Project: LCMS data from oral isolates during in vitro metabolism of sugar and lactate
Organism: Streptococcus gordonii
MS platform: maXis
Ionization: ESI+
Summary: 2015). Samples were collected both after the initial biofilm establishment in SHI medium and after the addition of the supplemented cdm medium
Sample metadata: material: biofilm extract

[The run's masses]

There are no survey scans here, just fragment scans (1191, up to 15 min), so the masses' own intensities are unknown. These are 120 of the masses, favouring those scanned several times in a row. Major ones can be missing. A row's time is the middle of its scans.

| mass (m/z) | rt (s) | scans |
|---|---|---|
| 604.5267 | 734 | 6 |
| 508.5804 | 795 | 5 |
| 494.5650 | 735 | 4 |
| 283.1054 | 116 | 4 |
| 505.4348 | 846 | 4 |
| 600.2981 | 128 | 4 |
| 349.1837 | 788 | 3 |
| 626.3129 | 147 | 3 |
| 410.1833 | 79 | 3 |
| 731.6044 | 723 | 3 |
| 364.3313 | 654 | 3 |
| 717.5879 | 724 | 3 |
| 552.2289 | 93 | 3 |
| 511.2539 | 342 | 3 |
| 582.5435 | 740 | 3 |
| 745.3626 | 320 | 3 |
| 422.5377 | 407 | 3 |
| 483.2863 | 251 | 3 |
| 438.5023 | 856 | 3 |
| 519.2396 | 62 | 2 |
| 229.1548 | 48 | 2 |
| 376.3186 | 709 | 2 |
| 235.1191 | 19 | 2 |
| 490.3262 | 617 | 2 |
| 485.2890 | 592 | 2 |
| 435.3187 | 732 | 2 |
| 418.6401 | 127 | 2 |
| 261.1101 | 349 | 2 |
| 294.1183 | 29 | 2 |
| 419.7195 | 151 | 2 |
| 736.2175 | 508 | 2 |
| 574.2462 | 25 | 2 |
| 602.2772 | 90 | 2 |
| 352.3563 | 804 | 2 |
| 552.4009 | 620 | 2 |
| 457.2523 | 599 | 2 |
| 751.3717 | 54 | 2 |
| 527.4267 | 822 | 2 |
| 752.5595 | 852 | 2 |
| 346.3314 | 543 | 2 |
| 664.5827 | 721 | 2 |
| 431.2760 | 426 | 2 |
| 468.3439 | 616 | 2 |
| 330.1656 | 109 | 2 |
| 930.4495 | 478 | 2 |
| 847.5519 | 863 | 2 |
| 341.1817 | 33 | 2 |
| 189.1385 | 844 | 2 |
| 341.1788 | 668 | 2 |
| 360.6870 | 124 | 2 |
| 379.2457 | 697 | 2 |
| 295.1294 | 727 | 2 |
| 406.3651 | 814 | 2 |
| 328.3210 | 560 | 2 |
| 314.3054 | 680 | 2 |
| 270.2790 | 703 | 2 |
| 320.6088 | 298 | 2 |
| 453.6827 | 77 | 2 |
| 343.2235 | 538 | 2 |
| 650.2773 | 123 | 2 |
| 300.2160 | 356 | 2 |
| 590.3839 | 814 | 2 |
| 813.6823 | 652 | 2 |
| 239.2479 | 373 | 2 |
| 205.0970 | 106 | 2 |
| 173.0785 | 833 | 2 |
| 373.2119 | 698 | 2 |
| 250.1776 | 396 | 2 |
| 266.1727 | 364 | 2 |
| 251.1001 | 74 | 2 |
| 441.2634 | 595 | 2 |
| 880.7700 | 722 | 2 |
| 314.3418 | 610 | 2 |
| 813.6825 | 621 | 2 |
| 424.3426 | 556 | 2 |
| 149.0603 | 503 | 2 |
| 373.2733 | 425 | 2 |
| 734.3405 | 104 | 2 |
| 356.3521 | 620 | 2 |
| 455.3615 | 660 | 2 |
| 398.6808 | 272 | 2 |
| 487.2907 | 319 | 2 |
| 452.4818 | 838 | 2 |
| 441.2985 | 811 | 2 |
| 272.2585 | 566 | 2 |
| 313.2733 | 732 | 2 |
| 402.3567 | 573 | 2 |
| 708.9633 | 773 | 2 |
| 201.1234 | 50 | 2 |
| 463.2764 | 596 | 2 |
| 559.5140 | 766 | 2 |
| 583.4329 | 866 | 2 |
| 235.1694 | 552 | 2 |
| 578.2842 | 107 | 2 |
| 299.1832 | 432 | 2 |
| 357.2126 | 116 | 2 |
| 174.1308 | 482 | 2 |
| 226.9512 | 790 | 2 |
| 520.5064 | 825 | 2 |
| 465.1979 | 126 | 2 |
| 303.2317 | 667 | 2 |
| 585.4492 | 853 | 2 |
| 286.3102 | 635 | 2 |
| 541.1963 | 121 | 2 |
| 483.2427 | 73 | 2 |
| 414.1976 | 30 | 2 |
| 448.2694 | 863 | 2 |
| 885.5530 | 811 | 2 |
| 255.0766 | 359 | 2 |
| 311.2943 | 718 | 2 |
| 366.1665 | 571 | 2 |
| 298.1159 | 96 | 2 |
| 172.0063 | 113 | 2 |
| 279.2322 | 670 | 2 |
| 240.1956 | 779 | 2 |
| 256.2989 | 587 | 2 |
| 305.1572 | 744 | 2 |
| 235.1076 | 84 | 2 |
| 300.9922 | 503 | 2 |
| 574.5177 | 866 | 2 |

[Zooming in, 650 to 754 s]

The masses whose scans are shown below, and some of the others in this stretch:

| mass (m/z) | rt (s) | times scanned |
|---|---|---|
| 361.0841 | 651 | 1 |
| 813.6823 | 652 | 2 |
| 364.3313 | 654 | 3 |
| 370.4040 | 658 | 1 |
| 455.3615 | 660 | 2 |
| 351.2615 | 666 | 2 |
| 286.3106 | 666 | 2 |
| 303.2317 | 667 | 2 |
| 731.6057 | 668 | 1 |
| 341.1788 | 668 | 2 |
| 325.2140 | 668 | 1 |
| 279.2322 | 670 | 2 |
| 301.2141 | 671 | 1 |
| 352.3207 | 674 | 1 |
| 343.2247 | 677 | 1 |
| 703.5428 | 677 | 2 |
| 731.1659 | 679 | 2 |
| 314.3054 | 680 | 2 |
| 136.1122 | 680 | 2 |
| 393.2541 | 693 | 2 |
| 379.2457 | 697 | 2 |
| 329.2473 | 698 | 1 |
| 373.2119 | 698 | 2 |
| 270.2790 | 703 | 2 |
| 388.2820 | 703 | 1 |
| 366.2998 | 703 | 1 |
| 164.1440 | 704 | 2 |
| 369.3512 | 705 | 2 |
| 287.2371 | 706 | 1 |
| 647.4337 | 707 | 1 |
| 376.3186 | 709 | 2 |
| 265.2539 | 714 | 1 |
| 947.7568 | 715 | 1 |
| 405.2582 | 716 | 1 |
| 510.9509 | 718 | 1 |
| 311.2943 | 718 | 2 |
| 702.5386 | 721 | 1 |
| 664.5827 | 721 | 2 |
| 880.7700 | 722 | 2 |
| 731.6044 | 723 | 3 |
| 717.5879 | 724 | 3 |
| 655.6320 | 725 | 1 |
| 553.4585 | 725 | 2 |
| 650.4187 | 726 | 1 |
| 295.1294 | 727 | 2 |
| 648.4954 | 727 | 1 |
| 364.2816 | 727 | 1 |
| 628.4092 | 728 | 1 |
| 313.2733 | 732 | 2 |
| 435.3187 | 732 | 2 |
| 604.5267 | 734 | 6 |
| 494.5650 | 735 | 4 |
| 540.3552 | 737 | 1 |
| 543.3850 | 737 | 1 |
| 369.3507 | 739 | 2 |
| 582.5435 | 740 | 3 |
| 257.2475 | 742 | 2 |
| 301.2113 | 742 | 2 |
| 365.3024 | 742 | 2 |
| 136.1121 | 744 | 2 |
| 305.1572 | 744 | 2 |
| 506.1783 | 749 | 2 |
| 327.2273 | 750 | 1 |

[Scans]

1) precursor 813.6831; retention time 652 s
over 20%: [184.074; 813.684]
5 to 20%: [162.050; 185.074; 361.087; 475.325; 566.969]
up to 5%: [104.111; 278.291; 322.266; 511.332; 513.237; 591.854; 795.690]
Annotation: Level 3: SM 42:2;O2 | C47H93N2O6P | [M+H]+.
Fragment ions: 813.684 precursor; 475.325 C24H48N2O5P+

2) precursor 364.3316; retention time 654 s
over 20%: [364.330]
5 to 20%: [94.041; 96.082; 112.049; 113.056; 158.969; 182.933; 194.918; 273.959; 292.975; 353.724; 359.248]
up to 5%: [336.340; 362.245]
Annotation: By mass alone: 96.082 C6H10N+.

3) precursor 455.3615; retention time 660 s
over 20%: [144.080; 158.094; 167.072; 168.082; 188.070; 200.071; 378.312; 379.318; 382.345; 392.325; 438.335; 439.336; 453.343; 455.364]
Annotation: Precursor loses NH3 to 438.335. Candidate ion formulas, none certain: C24H47N4O4+, score 0.72. Assuming C24H47N4O4+: assigned ions: 438.335 C24H44N3O4+, 392.325 C23H42N3O2+, 382.345 C22H44N3O2+, 378.312 C22H40N3O2+, 200.071 C12H10NO2+, 188.070 C11H10NO2+, 168.082 C12H10N+, 144.080 C10H10N+.

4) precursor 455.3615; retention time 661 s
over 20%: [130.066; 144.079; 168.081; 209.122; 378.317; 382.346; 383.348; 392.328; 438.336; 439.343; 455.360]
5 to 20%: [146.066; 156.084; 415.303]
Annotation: Precursor loses NH3 to 438.336. Candidate ion formulas, none certain: C24H47N4O4+, score 0.48.

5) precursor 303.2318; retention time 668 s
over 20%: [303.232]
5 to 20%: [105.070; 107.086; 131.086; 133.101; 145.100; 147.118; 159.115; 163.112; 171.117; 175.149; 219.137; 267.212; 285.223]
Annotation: The ion is C20H31O2+.
Fragment ions: 303.232 precursor; 285.223 C20H29O+ (loss of H2O); 267.212 C20H27+ (loss of 2 H2O); 219.137 C14H19O2+ (loss of C6H12); 175.149 C13H19+ (loss of C7H12O2); 171.117 C13H15+ (loss of C7H16O2); 163.112 C11H15O+ (loss of C9H16O); 159.115 C12H15+ (loss of C8H16O2); 147.118 C11H15+ (loss of C9H16O2); 145.100 C11H13+ (loss of C9H18O2); 133.101 C10H13+ (loss of C10H18O2); 131.086 C10H11+ (loss of C10H20O2); 107.086 C8H11+ (loss of C12H20O2); 105.070 C8H9+ (loss of C12H22O2)

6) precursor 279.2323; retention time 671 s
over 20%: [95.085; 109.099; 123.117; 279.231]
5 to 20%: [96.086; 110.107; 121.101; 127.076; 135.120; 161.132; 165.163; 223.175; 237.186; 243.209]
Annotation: The ion is C18H31O2+.
Fragment ions: 279.231 precursor; 243.209 C18H27+ (loss of 2 H2O); 237.186 C15H25O2+ (loss of C3H6); 165.163 C12H21+ (loss of C6H10O2); 161.132 C12H17+ (loss of C6H14O2); 127.076 C7H11O2+ (loss of C11H20); 123.117 C9H15+ (loss of C9H16O2); 121.101 C9H13+ (loss of C9H18O2); 109.099 C8H13+ (loss of C10H18O2); 95.085 C7H11+ (loss of C11H20O2)

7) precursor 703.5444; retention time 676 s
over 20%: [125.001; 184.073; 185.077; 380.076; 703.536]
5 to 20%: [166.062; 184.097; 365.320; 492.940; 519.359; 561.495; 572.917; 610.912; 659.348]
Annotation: C38H76N2O7P+; most likely C38H75N2O7P as [M+H]+. No structure assigned. This scan alone may not settle the call.
Fragment ions: 703.536 precursor; 519.359 C26H52N2O6P+ (loss of C12H24O); 184.097 C9H14NO3+; 184.073 C5H15NO4P+; 166.062 C5H13NO3P+; 125.001 C2H6O4P+

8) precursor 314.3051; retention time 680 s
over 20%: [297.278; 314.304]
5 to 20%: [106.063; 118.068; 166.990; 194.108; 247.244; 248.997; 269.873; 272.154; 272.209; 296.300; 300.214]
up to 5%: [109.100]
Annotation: Tentative composition C19H40NO2+.

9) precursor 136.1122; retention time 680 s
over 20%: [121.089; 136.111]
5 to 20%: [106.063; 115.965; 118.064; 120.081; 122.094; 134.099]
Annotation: The ion is C9H14N+. Class: Pyridines and derivatives. This scan alone may not settle the call.
Fragment ions: 136.111 precursor; 120.081 C8H10N+ (loss of CH4)

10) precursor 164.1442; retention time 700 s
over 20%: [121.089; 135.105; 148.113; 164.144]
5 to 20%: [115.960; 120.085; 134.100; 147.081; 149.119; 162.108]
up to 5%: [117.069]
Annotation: C11H18N+; most likely C11H17N as [M+H]+. No structure assigned. This scan alone may not settle the call.
Fragment ions: 164.144 precursor; 148.113 C10H14N+ (loss of CH4)

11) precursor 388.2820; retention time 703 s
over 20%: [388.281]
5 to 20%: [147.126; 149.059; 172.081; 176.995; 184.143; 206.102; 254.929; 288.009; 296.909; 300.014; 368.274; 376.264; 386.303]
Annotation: Tentative composition C22H39NNaO3+. Another ion of the same compound would help confirm this.

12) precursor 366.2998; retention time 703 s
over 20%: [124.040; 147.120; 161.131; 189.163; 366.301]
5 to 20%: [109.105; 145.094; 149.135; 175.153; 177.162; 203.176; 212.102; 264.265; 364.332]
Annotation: Tentative composition C22H40NO3+.

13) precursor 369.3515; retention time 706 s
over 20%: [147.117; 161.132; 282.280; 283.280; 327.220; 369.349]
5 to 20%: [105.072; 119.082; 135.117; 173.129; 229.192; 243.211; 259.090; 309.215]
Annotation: Tentative composition C27H45+. This scan alone may not settle the call.

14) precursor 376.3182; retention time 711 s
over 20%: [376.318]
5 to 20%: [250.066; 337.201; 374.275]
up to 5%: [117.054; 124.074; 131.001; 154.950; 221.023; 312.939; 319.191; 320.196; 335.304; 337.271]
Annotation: Tentative composition C24H42NO2+. This scan alone may not settle the call.

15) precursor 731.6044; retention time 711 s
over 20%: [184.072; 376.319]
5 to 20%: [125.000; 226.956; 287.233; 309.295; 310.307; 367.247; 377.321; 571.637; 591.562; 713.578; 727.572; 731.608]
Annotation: Tentative composition C41H84N2O6P+. Class: Sphingolipids.
Fragment ions: 731.608 precursor; 376.319 C24H42NO2+; 310.307 C20H40NO+; 184.072 C5H15NO4P+; 125.000 C2H6O4P+

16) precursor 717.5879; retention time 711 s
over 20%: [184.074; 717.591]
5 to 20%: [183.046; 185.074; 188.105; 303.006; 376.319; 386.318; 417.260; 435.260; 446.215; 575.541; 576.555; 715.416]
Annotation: Probably SM 35:1;O2, C40H81N2O6P, as [M+H]+.
Fragment ions: 717.591 precursor; 435.260 C20H40N2O6P+; 376.319 C24H42NO2+; 188.105 C12H14NO+

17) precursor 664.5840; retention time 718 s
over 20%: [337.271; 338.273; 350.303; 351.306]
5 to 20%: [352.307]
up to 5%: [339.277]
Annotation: Tentatively the lipid Cer 39:0;O4 (C39H79NO5, [M+Na]+).

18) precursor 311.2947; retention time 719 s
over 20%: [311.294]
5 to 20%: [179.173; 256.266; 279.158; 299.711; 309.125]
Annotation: Tentative composition C20H39O2+. This scan alone may not settle the call.

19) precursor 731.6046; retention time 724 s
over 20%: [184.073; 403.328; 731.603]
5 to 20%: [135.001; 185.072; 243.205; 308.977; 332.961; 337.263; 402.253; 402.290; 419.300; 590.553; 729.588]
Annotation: Tentative composition C41H84N2O6P+.
Fragment ions: 731.603 precursor; 590.553 C38H72NO3+; 419.300 C21H44N2O4P+; 243.205 C13H27N2O2+

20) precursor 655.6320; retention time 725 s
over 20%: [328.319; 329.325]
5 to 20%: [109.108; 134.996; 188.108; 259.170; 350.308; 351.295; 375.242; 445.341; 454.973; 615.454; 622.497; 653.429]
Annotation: The ion at 328.319 would be the monomer if this is a proton-bound dimer. Candidate ion formulas, none certain: C40H83N2O4+, score 0.09.

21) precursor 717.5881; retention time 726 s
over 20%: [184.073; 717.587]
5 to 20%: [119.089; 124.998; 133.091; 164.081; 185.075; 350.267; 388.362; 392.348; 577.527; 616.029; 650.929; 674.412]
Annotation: Probably SM 35:1;O2, C40H81N2O6P, as [M+H]+.
Fragment ions: 717.587 precursor; 350.267 C21H36NO3+

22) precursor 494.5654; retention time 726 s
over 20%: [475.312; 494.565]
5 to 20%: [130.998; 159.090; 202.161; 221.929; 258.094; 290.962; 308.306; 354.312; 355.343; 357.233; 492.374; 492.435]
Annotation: Tentative composition C34H72N+. This scan alone may not settle the call. Much of the strong signal is not assigned to this ion.

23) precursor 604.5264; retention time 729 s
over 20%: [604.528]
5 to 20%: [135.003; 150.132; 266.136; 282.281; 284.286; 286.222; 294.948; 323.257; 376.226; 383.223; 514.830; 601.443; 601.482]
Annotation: Tentative composition C36H71NNaO4+. Another ion of the same compound would help confirm this.

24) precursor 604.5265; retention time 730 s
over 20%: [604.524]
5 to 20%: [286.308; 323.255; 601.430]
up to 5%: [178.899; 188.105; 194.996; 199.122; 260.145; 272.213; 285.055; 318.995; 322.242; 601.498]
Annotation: Tentative composition C36H71NNaO4+. Another ion of the same compound would help confirm this.

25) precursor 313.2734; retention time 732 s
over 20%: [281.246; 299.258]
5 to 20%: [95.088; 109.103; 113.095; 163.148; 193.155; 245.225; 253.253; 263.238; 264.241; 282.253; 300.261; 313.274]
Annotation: C19H37O3+; most likely C19H36O3 as [M+H]+. No structure assigned. Class: Fatty Acyls.
Fragment ions: 313.274 precursor; 299.258 C18H35O3+ (loss of CH2); 281.246 C18H33O2+ (loss of CH4O); 263.238 C18H31O+; 253.253 C17H33O+ (loss of C2H4O2); 245.225 C18H29+; 163.148 C12H19+; 113.095 C7H13O+; 109.103 C8H13+
Candidates for C19H36O3 [M+H]+, with the chance of each: Methyl 10-oxooctadecanoate, CCCCCCCCC(=O)CCCCCCCCC(=O)OC, p=0.44; none of these, p=0.56

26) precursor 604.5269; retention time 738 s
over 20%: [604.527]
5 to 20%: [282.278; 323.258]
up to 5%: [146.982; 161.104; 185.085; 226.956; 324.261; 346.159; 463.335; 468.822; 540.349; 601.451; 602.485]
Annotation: The ion is C36H71NNaO4+. Another ion of the same compound would help confirm this.

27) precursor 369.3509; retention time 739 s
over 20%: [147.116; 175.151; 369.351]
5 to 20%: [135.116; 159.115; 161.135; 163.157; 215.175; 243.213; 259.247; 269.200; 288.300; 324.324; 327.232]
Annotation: The ion is C27H45+. This scan alone may not settle the call.

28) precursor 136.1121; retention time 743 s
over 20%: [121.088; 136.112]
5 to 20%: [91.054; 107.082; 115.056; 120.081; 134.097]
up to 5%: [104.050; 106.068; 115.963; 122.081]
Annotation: The ion is C9H14N+. Class: Pyridines and derivatives.
Fragment ions: 136.112 precursor; 120.081 C8H10N+ (loss of CH4); 91.054 C7H7+ (loss of C2H7N)

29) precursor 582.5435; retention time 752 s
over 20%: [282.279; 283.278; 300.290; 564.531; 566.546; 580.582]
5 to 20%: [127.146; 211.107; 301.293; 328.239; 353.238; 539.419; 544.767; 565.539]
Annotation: Tentative composition C36H72NO4+. Class: Sphingolipids.
Fragment ions: 564.531 C36H70NO3+ (loss of H2O); 300.290 C18H38NO2+; 282.279 C18H36NO+

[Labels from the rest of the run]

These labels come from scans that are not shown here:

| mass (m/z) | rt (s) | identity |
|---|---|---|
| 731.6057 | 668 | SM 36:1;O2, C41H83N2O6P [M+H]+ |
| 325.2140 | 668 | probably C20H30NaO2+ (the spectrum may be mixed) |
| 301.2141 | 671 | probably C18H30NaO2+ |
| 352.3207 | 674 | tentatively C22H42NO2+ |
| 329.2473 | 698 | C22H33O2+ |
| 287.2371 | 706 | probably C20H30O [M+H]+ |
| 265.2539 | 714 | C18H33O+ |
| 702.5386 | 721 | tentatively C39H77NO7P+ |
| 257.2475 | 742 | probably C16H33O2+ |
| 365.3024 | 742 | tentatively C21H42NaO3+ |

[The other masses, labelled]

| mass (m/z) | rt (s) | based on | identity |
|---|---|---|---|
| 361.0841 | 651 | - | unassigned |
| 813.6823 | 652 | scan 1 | SM 42:2;O2, C47H93N2O6P [M+H]+ |
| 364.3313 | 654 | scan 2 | unassigned |
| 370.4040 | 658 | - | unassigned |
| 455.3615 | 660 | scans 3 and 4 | unassigned |
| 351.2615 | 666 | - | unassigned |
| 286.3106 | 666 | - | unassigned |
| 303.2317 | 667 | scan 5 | C20H31O2+ |
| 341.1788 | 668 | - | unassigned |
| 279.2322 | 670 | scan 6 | C18H31O2+ |
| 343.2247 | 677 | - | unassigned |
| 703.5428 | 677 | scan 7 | probably C38H75N2O7P [M+H]+ |
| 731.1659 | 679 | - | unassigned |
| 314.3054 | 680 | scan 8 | tentatively C19H40NO2+ |
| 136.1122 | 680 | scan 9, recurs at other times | probably C9H14N+ (perhaps background, or a peak's tail) |
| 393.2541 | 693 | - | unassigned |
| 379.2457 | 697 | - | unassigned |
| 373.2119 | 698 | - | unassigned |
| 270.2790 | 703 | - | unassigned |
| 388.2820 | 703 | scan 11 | tentatively C22H39NNaO3+ |
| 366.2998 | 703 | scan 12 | tentatively C22H40NO3+ |
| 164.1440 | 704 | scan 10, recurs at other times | probably C11H17N [M+H]+ (perhaps background, or a peak's tail) |
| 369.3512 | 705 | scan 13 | tentatively C27H45+ |
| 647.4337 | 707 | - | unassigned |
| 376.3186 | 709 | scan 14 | tentatively C24H42NO2+ |
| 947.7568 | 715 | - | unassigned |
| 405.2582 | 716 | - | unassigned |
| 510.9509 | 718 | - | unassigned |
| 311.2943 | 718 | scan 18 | tentatively C20H39O2+ |
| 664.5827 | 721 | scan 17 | tentatively Cer 39:0;O4, C39H79NO5 [M+Na]+ |
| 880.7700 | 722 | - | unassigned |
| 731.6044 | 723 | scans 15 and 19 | tentatively C41H84N2O6P+ |
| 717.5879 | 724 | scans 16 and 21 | likely SM 35:1;O2, C40H81N2O6P [M+H]+ |
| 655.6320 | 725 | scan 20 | unassigned |
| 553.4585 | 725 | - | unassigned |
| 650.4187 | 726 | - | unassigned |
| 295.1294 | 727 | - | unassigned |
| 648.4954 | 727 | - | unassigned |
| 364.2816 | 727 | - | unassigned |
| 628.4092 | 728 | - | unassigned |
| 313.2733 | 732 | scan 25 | probably C19H36O3 [M+H]+ |
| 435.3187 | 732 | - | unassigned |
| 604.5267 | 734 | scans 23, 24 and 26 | tentatively C36H71NNaO4+ |
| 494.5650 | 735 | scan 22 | tentatively C34H72N+ (the spectrum may be mixed) |
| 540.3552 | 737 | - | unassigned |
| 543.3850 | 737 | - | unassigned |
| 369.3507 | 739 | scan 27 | probably C27H45+ |
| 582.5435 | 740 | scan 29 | tentatively C36H72NO4+ |
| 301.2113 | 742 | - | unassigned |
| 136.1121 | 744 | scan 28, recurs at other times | C9H14N+ (perhaps background, or a peak's tail) |
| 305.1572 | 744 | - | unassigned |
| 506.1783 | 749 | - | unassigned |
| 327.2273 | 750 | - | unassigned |